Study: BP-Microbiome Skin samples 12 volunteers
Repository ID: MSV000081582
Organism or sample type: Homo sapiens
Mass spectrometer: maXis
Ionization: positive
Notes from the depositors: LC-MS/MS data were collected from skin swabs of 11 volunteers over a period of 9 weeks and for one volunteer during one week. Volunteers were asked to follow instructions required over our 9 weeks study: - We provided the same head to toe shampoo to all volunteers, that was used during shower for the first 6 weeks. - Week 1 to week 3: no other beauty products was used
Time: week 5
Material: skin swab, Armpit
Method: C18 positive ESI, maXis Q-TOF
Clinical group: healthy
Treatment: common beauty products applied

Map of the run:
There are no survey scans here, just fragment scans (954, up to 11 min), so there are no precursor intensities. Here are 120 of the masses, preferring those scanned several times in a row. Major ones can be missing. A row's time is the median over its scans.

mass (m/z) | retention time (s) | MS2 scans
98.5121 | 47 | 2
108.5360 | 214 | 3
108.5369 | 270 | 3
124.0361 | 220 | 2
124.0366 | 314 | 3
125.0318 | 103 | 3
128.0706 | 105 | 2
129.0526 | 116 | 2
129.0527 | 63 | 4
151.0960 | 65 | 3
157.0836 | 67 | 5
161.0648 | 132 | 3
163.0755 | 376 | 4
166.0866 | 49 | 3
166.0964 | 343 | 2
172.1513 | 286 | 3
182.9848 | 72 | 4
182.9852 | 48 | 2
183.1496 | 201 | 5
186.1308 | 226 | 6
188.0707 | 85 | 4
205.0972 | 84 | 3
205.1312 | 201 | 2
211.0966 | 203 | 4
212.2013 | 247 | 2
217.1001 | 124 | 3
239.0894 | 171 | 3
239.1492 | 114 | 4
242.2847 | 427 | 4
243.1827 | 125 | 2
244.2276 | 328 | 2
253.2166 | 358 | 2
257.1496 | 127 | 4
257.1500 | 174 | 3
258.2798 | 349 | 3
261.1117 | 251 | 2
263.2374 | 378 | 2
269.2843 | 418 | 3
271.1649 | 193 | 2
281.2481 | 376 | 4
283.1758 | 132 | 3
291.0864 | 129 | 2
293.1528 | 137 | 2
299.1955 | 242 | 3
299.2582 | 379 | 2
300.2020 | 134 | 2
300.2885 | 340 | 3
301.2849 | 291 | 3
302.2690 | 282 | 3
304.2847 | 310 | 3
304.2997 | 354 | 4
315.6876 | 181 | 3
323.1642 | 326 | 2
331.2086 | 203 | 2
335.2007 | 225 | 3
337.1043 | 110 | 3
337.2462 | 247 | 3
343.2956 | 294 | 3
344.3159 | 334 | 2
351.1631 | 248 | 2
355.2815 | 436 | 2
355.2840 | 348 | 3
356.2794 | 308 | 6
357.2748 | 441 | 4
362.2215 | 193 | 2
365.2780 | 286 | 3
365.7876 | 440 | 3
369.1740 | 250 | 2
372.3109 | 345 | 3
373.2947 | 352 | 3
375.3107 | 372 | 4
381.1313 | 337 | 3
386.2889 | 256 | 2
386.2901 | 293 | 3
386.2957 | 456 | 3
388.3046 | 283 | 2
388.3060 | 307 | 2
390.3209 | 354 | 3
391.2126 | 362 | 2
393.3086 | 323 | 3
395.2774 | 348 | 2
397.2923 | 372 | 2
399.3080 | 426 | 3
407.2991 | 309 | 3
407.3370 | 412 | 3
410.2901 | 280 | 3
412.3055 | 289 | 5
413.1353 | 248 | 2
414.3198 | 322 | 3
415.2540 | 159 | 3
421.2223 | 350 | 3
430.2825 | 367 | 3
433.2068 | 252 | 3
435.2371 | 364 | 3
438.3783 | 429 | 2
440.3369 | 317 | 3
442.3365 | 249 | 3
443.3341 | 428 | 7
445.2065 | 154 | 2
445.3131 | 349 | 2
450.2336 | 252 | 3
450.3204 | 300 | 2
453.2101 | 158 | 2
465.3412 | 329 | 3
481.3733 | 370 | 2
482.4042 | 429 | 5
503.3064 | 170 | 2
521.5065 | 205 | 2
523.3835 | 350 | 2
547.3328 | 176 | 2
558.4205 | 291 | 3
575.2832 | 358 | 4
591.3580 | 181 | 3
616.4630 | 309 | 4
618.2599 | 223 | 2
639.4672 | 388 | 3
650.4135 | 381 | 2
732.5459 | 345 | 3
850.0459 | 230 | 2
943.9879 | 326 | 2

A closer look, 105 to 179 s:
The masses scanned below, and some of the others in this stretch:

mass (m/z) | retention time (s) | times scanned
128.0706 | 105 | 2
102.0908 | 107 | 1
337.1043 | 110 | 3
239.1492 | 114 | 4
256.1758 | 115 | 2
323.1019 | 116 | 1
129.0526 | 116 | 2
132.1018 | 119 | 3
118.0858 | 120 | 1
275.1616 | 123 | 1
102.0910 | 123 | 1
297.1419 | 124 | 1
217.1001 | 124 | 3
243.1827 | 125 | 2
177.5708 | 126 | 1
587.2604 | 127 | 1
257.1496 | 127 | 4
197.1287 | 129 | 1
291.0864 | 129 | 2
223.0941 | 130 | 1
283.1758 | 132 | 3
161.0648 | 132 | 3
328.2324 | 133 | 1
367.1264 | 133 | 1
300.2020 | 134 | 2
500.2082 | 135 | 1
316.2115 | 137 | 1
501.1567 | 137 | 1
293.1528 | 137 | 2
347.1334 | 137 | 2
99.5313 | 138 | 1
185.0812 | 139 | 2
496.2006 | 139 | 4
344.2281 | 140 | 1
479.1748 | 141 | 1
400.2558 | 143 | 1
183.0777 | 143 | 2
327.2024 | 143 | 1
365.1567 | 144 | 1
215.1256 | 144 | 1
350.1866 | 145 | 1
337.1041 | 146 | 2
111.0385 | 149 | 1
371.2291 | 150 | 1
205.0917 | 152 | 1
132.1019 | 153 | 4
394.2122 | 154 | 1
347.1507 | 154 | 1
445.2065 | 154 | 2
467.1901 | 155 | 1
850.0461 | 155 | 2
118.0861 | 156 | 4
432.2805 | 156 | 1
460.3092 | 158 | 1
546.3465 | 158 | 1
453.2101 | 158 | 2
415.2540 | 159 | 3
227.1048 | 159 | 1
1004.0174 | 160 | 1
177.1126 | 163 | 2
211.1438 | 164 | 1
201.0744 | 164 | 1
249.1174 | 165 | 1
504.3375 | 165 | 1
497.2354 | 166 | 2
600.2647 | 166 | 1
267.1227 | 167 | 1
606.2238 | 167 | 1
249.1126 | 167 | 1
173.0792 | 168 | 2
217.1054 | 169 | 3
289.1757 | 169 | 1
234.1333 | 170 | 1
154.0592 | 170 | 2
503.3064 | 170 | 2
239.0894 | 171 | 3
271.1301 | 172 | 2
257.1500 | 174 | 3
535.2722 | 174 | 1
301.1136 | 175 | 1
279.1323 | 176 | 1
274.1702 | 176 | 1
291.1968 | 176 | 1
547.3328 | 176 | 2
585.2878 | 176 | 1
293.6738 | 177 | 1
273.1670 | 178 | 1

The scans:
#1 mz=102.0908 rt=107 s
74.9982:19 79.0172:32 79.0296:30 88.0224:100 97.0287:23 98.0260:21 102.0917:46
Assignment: Best ion formula, uncertain: C5H12NO+. A better scan would help confirm this. Some main peaks are unassigned, so the spectrum may be mixed.

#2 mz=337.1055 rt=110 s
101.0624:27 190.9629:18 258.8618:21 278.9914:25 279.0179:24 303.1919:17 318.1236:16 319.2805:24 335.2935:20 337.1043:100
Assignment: The ion is C18H18NaO5+. Another ion of the same compound would help confirm this. Some main peaks are unassigned, so the spectrum may be mixed.

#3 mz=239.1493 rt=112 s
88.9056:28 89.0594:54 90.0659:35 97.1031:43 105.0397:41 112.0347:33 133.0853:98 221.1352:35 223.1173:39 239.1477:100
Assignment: [M+H]+ of C10H22O6; best candidate, uncertain: pentaethylene glycol, OCCOCCOCCOCCOCCO.

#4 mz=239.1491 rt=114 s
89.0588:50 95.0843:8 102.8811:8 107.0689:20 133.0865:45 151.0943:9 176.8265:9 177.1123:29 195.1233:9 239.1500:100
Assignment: Likely pentaethylene glycol, OCCOCCOCCOCCOCCO (C10H22O6, [M+H]+). (p = 0.83). Class: Organooxygen compounds. A better scan would help confirm this.
Chance of each structure for C10H22O6 [M+H]+:
pentaethylene glycol, OCCOCCOCCOCCOCCO: 83%
none of these: 17%
Peak formulas, by exact mass:
239.1500 precursor
195.1233 C8H19O5+ loss of C2H4O
177.1123 C8H17O4+ from *CCOCCOCCOCCO
133.0865 C6H13O3+ from *CCOCCOCCO
107.0689 C4H11O3+ from *OCCOCCO
95.0843 C7H11+
89.0588 C4H9O2+ from *CCOCCO

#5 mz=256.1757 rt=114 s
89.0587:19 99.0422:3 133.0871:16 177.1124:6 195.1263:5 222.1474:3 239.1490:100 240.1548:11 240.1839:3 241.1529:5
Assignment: Appears at about the same time as scan 4, and the two masses fit one molecule, C10H22O6, as [M+H]+ there and [M+NH4]+ here. Likely pentaethylene glycol, OCCOCCOCCOCCOCCO (C10H22O6, [M+NH4]+). (p = 0.88).
Chance of each structure for C10H22O6 [M+NH4]+:
pentaethylene glycol, OCCOCCOCCOCCOCCO: 88%
none of these: 12%
Peak formulas, by exact mass:
239.1490 C10H23O6+ loss of NH3
177.1124 C8H17O4+ from *CCOCCOCCOCCO
133.0871 C6H13O3+ from *CCOCCOCCO
89.0587 C4H9O2+ from *CCOCCO

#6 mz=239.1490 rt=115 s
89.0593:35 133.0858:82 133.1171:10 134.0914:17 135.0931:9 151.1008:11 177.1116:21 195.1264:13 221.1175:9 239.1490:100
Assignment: Likely pentaethylene glycol, OCCOCCOCCOCCOCCO (C10H22O6, [M+H]+). (p = 0.83). Class: Organooxygen compounds. A better scan would help confirm this.
Chance of each structure for C10H22O6 [M+H]+:
pentaethylene glycol, OCCOCCOCCOCCOCCO: 83%
none of these: 17%
Peak formulas, by exact mass:
239.1490 precursor
177.1116 C8H17O4+ from *CCOCCOCCOCCO
133.0858 C6H13O3+ from *CCOCCOCCO
89.0593 C4H9O2+ from *CCOCCO

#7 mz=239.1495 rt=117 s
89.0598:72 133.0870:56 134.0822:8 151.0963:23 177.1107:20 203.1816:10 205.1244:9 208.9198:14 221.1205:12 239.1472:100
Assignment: Likely pentaethylene glycol, OCCOCCOCCOCCOCCO (C10H22O6, [M+H]+). (p = 0.86). Class: Organooxygen compounds. A better scan would help confirm this.
Chance of each structure for C10H22O6 [M+H]+:
pentaethylene glycol, OCCOCCOCCOCCOCCO: 86%
none of these: 14%
Peak formulas, by exact mass:
239.1472 precursor
177.1107 C8H17O4+ from *CCOCCOCCOCCO
151.0963 C6H15O4+ from *OCCOCCOCCO
133.0870 C6H13O3+ from *CCOCCOCCO
89.0598 C4H9O2+ from *CCOCCO

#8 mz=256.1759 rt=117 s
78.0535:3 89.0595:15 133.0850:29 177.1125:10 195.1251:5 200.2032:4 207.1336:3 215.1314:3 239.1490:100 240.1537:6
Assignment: Appears at about the same time as scan 4, and together they fit one molecule, C10H22O6, as [M+H]+ there and [M+NH4]+ here. Likely pentaethylene glycol, OCCOCCOCCOCCOCCO (C10H22O6, [M+NH4]+). (p = 0.86). Class: Organooxygen compounds.
Chance of each structure for C10H22O6 [M+NH4]+:
pentaethylene glycol, OCCOCCOCCOCCOCCO: 86%
none of these: 14%
Peak formulas, by exact mass:
239.1490 C10H23O6+ loss of NH3
177.1125 C8H17O4+ from *CCOCCOCCOCCO
133.0850 C6H13O3+ from *CCOCCOCCO
89.0595 C4H9O2+ from *CCOCCO

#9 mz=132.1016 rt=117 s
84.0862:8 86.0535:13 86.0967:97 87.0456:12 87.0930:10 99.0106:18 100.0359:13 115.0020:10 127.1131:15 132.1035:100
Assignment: Mass differences fit CH2O2 to 86.0967. Fragments with one fitting formula: 87.0930 C4H11N2+, 86.0967 C5H12N+. Commonly read as 86.0967 (leucine or isoleucine immonium), though other structures fit. No formula scored well. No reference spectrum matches.

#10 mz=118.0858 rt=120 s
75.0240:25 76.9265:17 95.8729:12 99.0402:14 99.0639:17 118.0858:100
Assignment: Best ion formula, uncertain: C5H12NO2+.

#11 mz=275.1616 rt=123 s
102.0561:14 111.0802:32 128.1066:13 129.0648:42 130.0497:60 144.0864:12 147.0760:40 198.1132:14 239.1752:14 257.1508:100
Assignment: [M+H]+ of C12H22N2O5; best candidate, uncertain: N(2)-(3-hydroxy-3-methylhexanoyl)-glutamine, CCCC(C)(O)CC(=O)NC(CCC(N)=O)C(=O)O. (p = 0.56). Class: Carboxylic acids and derivatives.
Chance of each structure for C12H22N2O5 [M+H]+:
N(2)-(3-hydroxy-3-methylhexanoyl)-glutamine, CCCC(C)(O)CC(=O)NC(CCC(N)=O)C(=O)O: 56%
none of these: 44%
Peak formulas, by exact mass:
257.1508 C12H21N2O4+ loss of H2O
198.1132 C10H16NO3+ loss of C2H7NO2
147.0760 C5H11N2O3+
130.0497 C5H8NO3+
129.0648 C5H9N2O2+
128.1066 C7H14NO+
111.0802 C7H11O+
102.0561 C4H8NO2+

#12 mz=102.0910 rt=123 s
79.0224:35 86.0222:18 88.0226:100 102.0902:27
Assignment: Best ion formula, uncertain: C5H12NO+. Some main peaks are unassigned, so the spectrum may be mixed.

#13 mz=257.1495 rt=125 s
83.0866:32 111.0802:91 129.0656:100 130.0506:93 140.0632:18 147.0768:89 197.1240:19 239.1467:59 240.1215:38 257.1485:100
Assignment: Appears at about the same time as scan 11, and the two masses fit one molecule, C12H22N2O5, as [M+H]+ there and [M+H-H2O]+ here. That would make the ion C12H21N2O4+.
Peak formulas, by exact mass:
257.1485 precursor
240.1215 C12H18NO4+ loss of NH3
147.0768 C5H11N2O3+
130.0506 C5H8NO3+
129.0656 C5H9N2O2+
111.0802 C7H11O+
83.0866 C6H11+

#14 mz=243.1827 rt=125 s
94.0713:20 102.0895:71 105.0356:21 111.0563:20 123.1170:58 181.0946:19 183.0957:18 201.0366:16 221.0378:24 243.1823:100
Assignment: Fragments with one fitting formula: 123.1170 C9H15+, 111.0563 C5H7N2O+. No formula scored well. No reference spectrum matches.

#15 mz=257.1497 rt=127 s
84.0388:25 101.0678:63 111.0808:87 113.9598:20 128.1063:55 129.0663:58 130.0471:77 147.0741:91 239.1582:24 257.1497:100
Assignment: Appears at about the same time as scan 11, and the two masses fit one molecule, C12H22N2O5, as [M+H]+ there and [M+H-H2O]+ here. That would make the ion C12H21N2O4+.

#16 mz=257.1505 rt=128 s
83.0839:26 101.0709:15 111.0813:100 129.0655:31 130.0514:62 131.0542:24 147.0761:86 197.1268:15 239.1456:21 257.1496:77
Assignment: Comes out with scan 11, and the two masses fit one molecule, C12H22N2O5, as [M+H]+ there and [M+H-H2O]+ here. That would make the ion C12H21N2O4+.
Peak formulas, by exact mass:
257.1496 precursor
197.1268 C10H17N2O2+ loss of C2H4O2
147.0761 C5H11N2O3+
129.0655 C5H9N2O2+
111.0813 C7H11O+
101.0709 C4H9N2O+

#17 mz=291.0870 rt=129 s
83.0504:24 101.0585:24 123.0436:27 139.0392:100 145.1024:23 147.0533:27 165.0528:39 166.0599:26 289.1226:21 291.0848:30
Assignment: C15H15O6+; most likely C15H14O6 as [M+H]+. No structure assigned. Some main peaks are unassigned, so the spectrum may be mixed.

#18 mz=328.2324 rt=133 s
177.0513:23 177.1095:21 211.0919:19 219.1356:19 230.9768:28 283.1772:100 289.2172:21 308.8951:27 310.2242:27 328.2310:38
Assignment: No formula scored well. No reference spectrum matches.

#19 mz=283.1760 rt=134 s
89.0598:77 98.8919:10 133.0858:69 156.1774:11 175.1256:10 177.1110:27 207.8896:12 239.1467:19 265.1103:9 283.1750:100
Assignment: Tentatively Hexaethylene glycol, OCCOCCOCCOCCOCCOCCO or a related isomer (C12H26O7, [M+H]+). A better scan would help confirm this. (p = 0.60).
Chance of each structure for C12H26O7 [M+H]+:
Hexaethylene glycol, OCCOCCOCCOCCOCCOCCO: 39%
none of these: 61%
Peak formulas, by exact mass:
283.1750 precursor
239.1467 C10H23O6+ loss of C2H4O
177.1110 C8H17O4+
133.0858 C6H13O3+
89.0598 C4H9O2+

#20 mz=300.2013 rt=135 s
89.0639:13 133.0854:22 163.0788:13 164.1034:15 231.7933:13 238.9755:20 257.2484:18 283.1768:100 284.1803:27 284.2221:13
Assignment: Elutes with scan 19, and the two masses fit one molecule, C12H26O7, as [M+H]+ there and [M+NH4]+ here. The ion is then C12H30NO7+.

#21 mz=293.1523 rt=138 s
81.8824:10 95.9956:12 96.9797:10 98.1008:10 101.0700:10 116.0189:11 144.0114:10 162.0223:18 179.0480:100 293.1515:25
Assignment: [M+H]+ of C12H24N2O4S; probably S-(1-hydroxy-3-methylhexan-3-yl)-cysteinylglycine, CCCC(C)(CCO)SCC(N)C(=O)NCC(=O)O or a near isomer. (p = 0.71).
Peak formulas, by exact mass:
293.1515 precursor
179.0480 C5H11N2O3S+
162.0223 C5H8NO3S+
144.0114 C5H6NO2S+
101.0700 C4H9N2O+

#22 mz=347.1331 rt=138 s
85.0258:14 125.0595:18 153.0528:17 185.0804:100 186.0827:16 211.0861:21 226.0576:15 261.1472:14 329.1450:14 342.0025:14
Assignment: Best ion formula, uncertain: C15H23O9+. Some main peaks are unassigned, so the spectrum may be mixed.

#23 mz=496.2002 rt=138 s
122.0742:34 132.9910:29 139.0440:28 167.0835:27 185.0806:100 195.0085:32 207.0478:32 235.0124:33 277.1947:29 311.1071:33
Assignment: The ion is C20H34NO13+. A better scan would help confirm this. Some main peaks are unassigned, so the spectrum may be mixed.

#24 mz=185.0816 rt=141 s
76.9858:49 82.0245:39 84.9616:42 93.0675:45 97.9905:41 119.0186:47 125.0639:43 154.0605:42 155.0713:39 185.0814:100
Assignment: The ion is C9H13O4+. A better scan would help confirm this. Some main peaks are unassigned, so the spectrum may be mixed.

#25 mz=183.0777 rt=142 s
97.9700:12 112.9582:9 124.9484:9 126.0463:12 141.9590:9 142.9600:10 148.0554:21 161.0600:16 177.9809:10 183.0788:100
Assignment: Best ion formula, uncertain: C6H16O4P+. The call may need more than this one scan.

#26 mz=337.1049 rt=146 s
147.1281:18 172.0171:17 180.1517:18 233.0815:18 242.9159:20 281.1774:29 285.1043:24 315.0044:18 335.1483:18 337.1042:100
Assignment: Best ion formula, uncertain: C18H18NaO5+. Another ion of the same compound would help confirm this. Some main peaks are unassigned, so the spectrum may be mixed.

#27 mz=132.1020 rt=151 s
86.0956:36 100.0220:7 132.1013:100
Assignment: C6H14NO2+; most likely C6H13NO2 as [M+H]+. No structure assigned. (p = 0.85). Class: Carboxylic acids and derivatives. A better scan would help confirm this.
Peak formulas, by exact mass:
132.1013 precursor
86.0956 C5H12N+ loss of CH2O2

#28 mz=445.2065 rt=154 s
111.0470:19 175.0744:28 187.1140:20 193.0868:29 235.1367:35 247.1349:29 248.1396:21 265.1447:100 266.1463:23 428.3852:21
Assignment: Tentatively dihydrophaseic acid 4-O-glucoside, CC(C=CC1(O)C2(C)COC1(C)CC(OC1OC(CO)C(O)C(O)C1O)C2)=CC(=O)O or a related isomer (C21H32O10, [M+H]+). (p = 0.53).
Peak formulas, by exact mass:
265.1447 C15H21O4+
247.1349 C15H19O3+
193.0868 C11H13O3+
175.0744 C11H11O2+

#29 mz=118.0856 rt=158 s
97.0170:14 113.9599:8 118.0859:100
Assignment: The ion is C5H12NO2+. A better scan would help confirm this.

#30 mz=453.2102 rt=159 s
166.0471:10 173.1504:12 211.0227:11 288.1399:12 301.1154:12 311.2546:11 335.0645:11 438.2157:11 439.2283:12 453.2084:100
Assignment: The ion is C18H38KO10+. Another ion of the same compound would help confirm this.

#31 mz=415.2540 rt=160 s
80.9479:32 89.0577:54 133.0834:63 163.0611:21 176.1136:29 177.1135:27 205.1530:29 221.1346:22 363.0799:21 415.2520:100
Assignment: The ion is C18H39O10+. A better scan would help confirm this. Some main peaks are unassigned, so the spectrum may be mixed.

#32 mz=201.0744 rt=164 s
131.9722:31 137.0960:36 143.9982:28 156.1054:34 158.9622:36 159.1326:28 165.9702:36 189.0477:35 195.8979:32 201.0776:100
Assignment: Best ion formula, uncertain: C9H13O5+. Another ion of the same compound would help confirm this. Some main peaks are unassigned, so the spectrum may be mixed.

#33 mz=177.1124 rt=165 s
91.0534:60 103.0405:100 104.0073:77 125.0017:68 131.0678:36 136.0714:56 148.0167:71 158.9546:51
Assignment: Best ion formula, uncertain: C8H17O4+. Possibly formed in the source. Some main peaks are unassigned, so the spectrum may be mixed.

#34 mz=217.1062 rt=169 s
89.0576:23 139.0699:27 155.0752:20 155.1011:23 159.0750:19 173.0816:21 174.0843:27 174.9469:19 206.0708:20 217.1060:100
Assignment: The ion is C10H17O5+. A better scan would help confirm this. Some main peaks are unassigned, so the spectrum may be mixed.

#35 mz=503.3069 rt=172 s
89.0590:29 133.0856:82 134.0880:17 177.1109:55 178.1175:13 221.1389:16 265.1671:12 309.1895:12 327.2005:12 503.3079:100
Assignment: Likely undecaethylene glycol, OCCOCCOCCOCCOCCOCCOCCOCCOCCOCCOCCO (C22H46O12, [M+H]+). (p = 0.90). Class: Organooxygen compounds.
Chance of each structure for C22H46O12 [M+H]+:
undecaethylene glycol, OCCOCCOCCOCCOCCOCCOCCOCCOCCOCCOCCO: 90%
none of these: 10%
Peak formulas, by exact mass:
503.3079 precursor
327.2005 C14H31O8+ from *OCCOCCOCCOCCOCCOCCOCCO
309.1895 C14H29O7+ from *CCOCCOCCOCCOCCOCCOCCO
221.1389 C10H21O5+ from *CCOCCOCCOCCOCCO
177.1109 C8H17O4+ from *CCOCCOCCOCCO
133.0856 C6H13O3+ from *CCOCCOCCO
89.0590 C4H9O2+ from *CCOCCO

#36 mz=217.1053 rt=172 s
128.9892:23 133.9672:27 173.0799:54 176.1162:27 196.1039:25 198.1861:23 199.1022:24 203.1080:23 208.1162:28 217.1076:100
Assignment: Best ion formula, uncertain: C10H17O5+. A better scan would help confirm this. Some main peaks are unassigned, so the spectrum may be mixed.

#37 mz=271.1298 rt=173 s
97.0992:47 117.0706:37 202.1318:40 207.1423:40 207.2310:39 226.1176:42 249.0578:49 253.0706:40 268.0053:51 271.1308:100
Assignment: Fragments with one fitting formula: 117.0706 C9H9+. No formula scored well. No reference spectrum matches.

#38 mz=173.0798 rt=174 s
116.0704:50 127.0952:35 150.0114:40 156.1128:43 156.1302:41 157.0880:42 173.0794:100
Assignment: Best ion formula, uncertain: C8H13O4+. A better scan would help confirm this. Some main peaks are unassigned, so the spectrum may be mixed.

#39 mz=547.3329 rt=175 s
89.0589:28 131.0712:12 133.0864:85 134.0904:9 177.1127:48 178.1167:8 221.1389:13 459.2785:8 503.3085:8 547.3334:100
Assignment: Likely dodecaethylene glycol, OCCOCCOCCOCCOCCOCCOCCOCCOCCOCCOCCOCCO (C24H50O13, [M+H]+). (p = 0.70). Class: Organooxygen compounds.
Chance of each structure for C24H50O13 [M+H]+:
dodecaethylene glycol, OCCOCCOCCOCCOCCOCCOCCOCCOCCOCCOCCOCCO: 70%
none of these: 30%
Peak formulas, by exact mass:
547.3334 precursor
503.3085 C22H47O12+ loss of C2H4O
459.2785 C20H43O11+ from *OCCOCCOCCOCCOCCOCCOCCOCCOCCOCCO
221.1389 C10H21O5+ from *CCOCCOCCOCCOCCO
177.1127 C8H17O4+ from *CCOCCOCCOCCO
133.0864 C6H13O3+ from *CCOCCOCCO
131.0712 C6H11O3+
89.0589 C4H9O2+ from *CCOCCO

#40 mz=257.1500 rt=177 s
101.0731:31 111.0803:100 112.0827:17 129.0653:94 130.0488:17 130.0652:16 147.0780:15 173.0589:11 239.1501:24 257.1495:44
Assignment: C12H21N2O4+; most likely C12H20N2O4 as [M+H]+. No structure assigned. (p = 0.85). Class: Carboxylic acids and derivatives. A better scan would help confirm this.
Chance of each structure for C12H20N2O4 [M+H]+:
N(2)-[(2E)-3-methylhex-2-enoyl]-glutamine, CCCC(C)=CC(=O)NC(CCC(N)=O)C(=O)O: 12%
5-amino-2-(hept-2-enoylamino)-5-oxopentanoic acid, CCCCC=CC(=O)NC(CCC(N)=O)C(=O)O (in silico): 9%
none of these: 79%
Peak formulas, by exact mass:
257.1495 precursor
130.0652 C9H8N+
130.0488 C5H8NO3+
129.0653 C5H9N2O2+
111.0803 C7H11O+

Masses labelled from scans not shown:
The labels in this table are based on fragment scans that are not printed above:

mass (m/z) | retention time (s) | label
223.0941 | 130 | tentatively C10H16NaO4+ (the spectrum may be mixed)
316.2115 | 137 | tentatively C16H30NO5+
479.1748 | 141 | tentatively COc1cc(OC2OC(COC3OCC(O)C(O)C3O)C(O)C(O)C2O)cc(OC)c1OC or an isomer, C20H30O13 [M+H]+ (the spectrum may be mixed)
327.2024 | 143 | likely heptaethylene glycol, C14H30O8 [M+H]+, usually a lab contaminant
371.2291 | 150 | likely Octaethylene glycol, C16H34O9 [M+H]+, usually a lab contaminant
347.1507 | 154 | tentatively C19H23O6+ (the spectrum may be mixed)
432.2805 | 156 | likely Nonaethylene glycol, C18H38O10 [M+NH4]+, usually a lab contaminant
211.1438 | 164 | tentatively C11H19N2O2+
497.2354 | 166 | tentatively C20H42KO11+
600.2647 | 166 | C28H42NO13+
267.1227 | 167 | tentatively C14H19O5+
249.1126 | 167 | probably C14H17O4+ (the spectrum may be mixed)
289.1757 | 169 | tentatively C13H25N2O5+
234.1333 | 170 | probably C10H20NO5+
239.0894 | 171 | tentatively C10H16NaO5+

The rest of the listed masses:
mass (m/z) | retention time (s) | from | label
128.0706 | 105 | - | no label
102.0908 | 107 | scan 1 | tentatively C5H12NO+ (the spectrum may be mixed)
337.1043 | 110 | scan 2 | probably C18H18NaO5+ (the spectrum may be mixed)
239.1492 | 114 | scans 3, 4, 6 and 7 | likely pentaethylene glycol, C10H22O6 [M+H]+, usually a lab contaminant
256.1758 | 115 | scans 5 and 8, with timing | probably [M+NH4]+ of the molecule that gives 239.1492 (likely pentaethylene glycol), usually a lab contaminant
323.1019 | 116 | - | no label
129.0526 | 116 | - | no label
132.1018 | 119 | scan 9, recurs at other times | no label (perhaps background, or a peak's tail)
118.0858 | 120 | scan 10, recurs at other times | tentatively C5H12NO2+ (perhaps background, or a peak's tail)
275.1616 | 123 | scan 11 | tentatively N(2)-(3-hydroxy-3-methylhexanoyl)-glutamine, C12H22N2O5 [M+H]+
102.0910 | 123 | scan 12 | tentatively C5H12NO+ (the spectrum may be mixed)
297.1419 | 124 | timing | probably [M+Na]+ of the molecule that gives 275.1616 (tentatively N(2)-(3-hydroxy-3-methylhexanoyl)-glutamine)
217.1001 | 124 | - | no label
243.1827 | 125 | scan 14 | no label
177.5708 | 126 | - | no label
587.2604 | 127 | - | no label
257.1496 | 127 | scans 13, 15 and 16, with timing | probably [M+H-H2O]+ of the molecule that gives 275.1616 (tentatively N(2)-(3-hydroxy-3-methylhexanoyl)-glutamine)
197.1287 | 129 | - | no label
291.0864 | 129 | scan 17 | probably C15H14O6 [M+H]+ (the spectrum may be mixed)
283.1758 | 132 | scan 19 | tentatively Hexaethylene glycol or an isomer, C12H26O7 [M+H]+, usually a lab contaminant
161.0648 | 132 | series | probably an ethoxylated polymer, one of a series with steps of C2H4O
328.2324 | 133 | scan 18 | no label
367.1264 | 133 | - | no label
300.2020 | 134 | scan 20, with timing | probably [M+NH4]+ of the molecule that gives 283.1758 (tentatively Hexaethylene glycol or an isomer), usually a lab contaminant
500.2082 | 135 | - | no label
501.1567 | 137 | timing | probably [M+Na]+ of the molecule that gives 479.1748 (C20H30O13)
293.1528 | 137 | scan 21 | likely S-(1-hydroxy-3-methylhexan-3-yl)-cysteinylglycine or an isomer, C12H24N2O4S [M+H]+
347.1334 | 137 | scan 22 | tentatively C15H23O9+ (the spectrum may be mixed)
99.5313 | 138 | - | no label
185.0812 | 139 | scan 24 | probably C9H13O4+ (the spectrum may be mixed)
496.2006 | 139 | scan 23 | probably C20H34NO13+ (the spectrum may be mixed)
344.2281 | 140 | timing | probably [M+NH4]+ of the molecule that gives 327.2024 (likely heptaethylene glycol), usually a lab contaminant
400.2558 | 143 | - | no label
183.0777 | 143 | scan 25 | tentatively C6H16O4P+, in a PEG-type series, so probably a contaminant
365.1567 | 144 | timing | probably [M+K]+ of the molecule that gives 327.2024 (likely heptaethylene glycol), usually a lab contaminant
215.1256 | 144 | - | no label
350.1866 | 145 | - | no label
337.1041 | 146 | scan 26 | tentatively C18H18NaO5+ (the spectrum may be mixed)
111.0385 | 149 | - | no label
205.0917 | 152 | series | probably an ethoxylated polymer, one of a series with steps of C2H4O
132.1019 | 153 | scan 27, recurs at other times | probably C6H13NO2 [M+H]+ (perhaps background, or a peak's tail)
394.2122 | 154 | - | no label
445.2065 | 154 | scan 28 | tentatively dihydrophaseic acid 4-O-glucoside or an isomer, C21H32O10 [M+H]+
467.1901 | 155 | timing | probably [M+Na]+ of the molecule that gives 445.2065 (tentatively dihydrophaseic acid 4-O-glucoside or an isomer)
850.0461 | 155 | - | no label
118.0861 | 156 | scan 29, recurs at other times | probably C5H12NO2+ (perhaps background, or a peak's tail)
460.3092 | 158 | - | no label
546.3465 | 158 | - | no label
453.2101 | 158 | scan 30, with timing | probably [M+K]+ of the molecule that gives 432.2805 (likely Nonaethylene glycol), usually a lab contaminant
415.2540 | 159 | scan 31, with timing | probably [M+H]+ of the molecule that gives 432.2805 (likely Nonaethylene glycol), usually a lab contaminant
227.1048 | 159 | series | probably an ethoxylated polymer, one of a series with steps of C2H4O
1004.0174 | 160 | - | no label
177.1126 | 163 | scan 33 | tentatively C8H17O4+ (the spectrum may be mixed)
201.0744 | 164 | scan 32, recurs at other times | tentatively C9H13O5+ (the spectrum may be mixed) (perhaps background, or a peak's tail)
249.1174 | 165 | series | probably an ethoxylated polymer, one of a series with steps of C2H4O
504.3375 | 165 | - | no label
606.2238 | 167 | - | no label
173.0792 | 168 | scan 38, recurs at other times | tentatively C8H13O4+ (the spectrum may be mixed) (perhaps background, or a peak's tail)
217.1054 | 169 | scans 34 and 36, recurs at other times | probably C10H17O5+ (the spectrum may be mixed) (perhaps background, or a peak's tail)
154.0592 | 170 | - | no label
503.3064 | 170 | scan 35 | likely undecaethylene glycol, C22H46O12 [M+H]+, usually a lab contaminant
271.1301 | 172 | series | probably an ethoxylated polymer, one of a series with steps of C2H4O
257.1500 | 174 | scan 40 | probably C12H20N2O4 [M+H]+
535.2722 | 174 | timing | probably [2M+Na]+ of the molecule that gives 257.1500 (C12H20N2O4)
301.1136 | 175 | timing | probably [M+2Na-H]+ of the molecule that gives 257.1500 (C12H20N2O4)
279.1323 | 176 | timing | probably [M+Na]+ of the molecule that gives 257.1500 (C12H20N2O4)
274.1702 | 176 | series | probably an ethoxylated polymer, one of a series with steps of C2H4O
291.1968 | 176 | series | probably an ethoxylated polymer, one of a series with steps of C2H4O
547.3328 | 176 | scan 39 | likely dodecaethylene glycol, C24H50O13 [M+H]+, usually a lab contaminant
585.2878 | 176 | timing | probably [M+K]+ of the molecule that gives 547.3328 (likely dodecaethylene glycol), usually a lab contaminant
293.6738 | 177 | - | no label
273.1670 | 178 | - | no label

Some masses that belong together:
- At 114 s, 2 masses probably come from one molecule, likely pentaethylene glycol (C10H22O6), usually a lab contaminant: 239.1492 [M+H]+ and 256.1758 [M+NH4]+.
- At 123 s, 3 masses probably come from one molecule, tentatively N(2)-(3-hydroxy-3-methylhexanoyl)-glutamine (C12H22N2O5): 275.1616 [M+H]+, 297.1419 [M+Na]+ and 257.1496 [M+H-H2O]+.
- At 132 s, 2 masses probably come from one molecule, tentatively Hexaethylene glycol or an isomer (C12H26O7), usually a lab contaminant: 283.1758 [M+H]+ and 300.2020 [M+NH4]+.
- At 141 s, 2 masses probably come from one molecule, tentatively COc1cc(OC2OC(COC3OCC(O)C(O)C3O)C(O)C(O)C2O)cc(OC)c1OC or an isomer (C20H30O13): 479.1748 [M+H]+ and 501.1567 [M+Na]+.
- At 143 s, 3 masses probably come from one molecule, likely heptaethylene glycol (C14H30O8), usually a lab contaminant: 327.2024 [M+H]+, 344.2281 [M+NH4]+ and 365.1567 [M+K]+.
- At 154 s, 2 masses probably come from one molecule, tentatively dihydrophaseic acid 4-O-glucoside or an isomer (C21H32O10): 445.2065 [M+H]+ and 467.1901 [M+Na]+.
- At 156 s, 3 masses probably come from one molecule, likely Nonaethylene glycol (C18H38O10), usually a lab contaminant: 432.2805 [M+NH4]+, 415.2540 [M+H]+ and 453.2101 [M+K]+.
- At 174 s, 4 masses probably come from one molecule, C12H20N2O4: 257.1500 [M+H]+, 279.1323 [M+Na]+, 301.1136 [M+2Na-H]+ and 535.2722 [2M+Na]+.
- At 176 s, 2 masses probably come from one molecule, likely dodecaethylene glycol (C24H50O13), usually a lab contaminant: 547.3328 [M+H]+ and 585.2878 [M+K]+.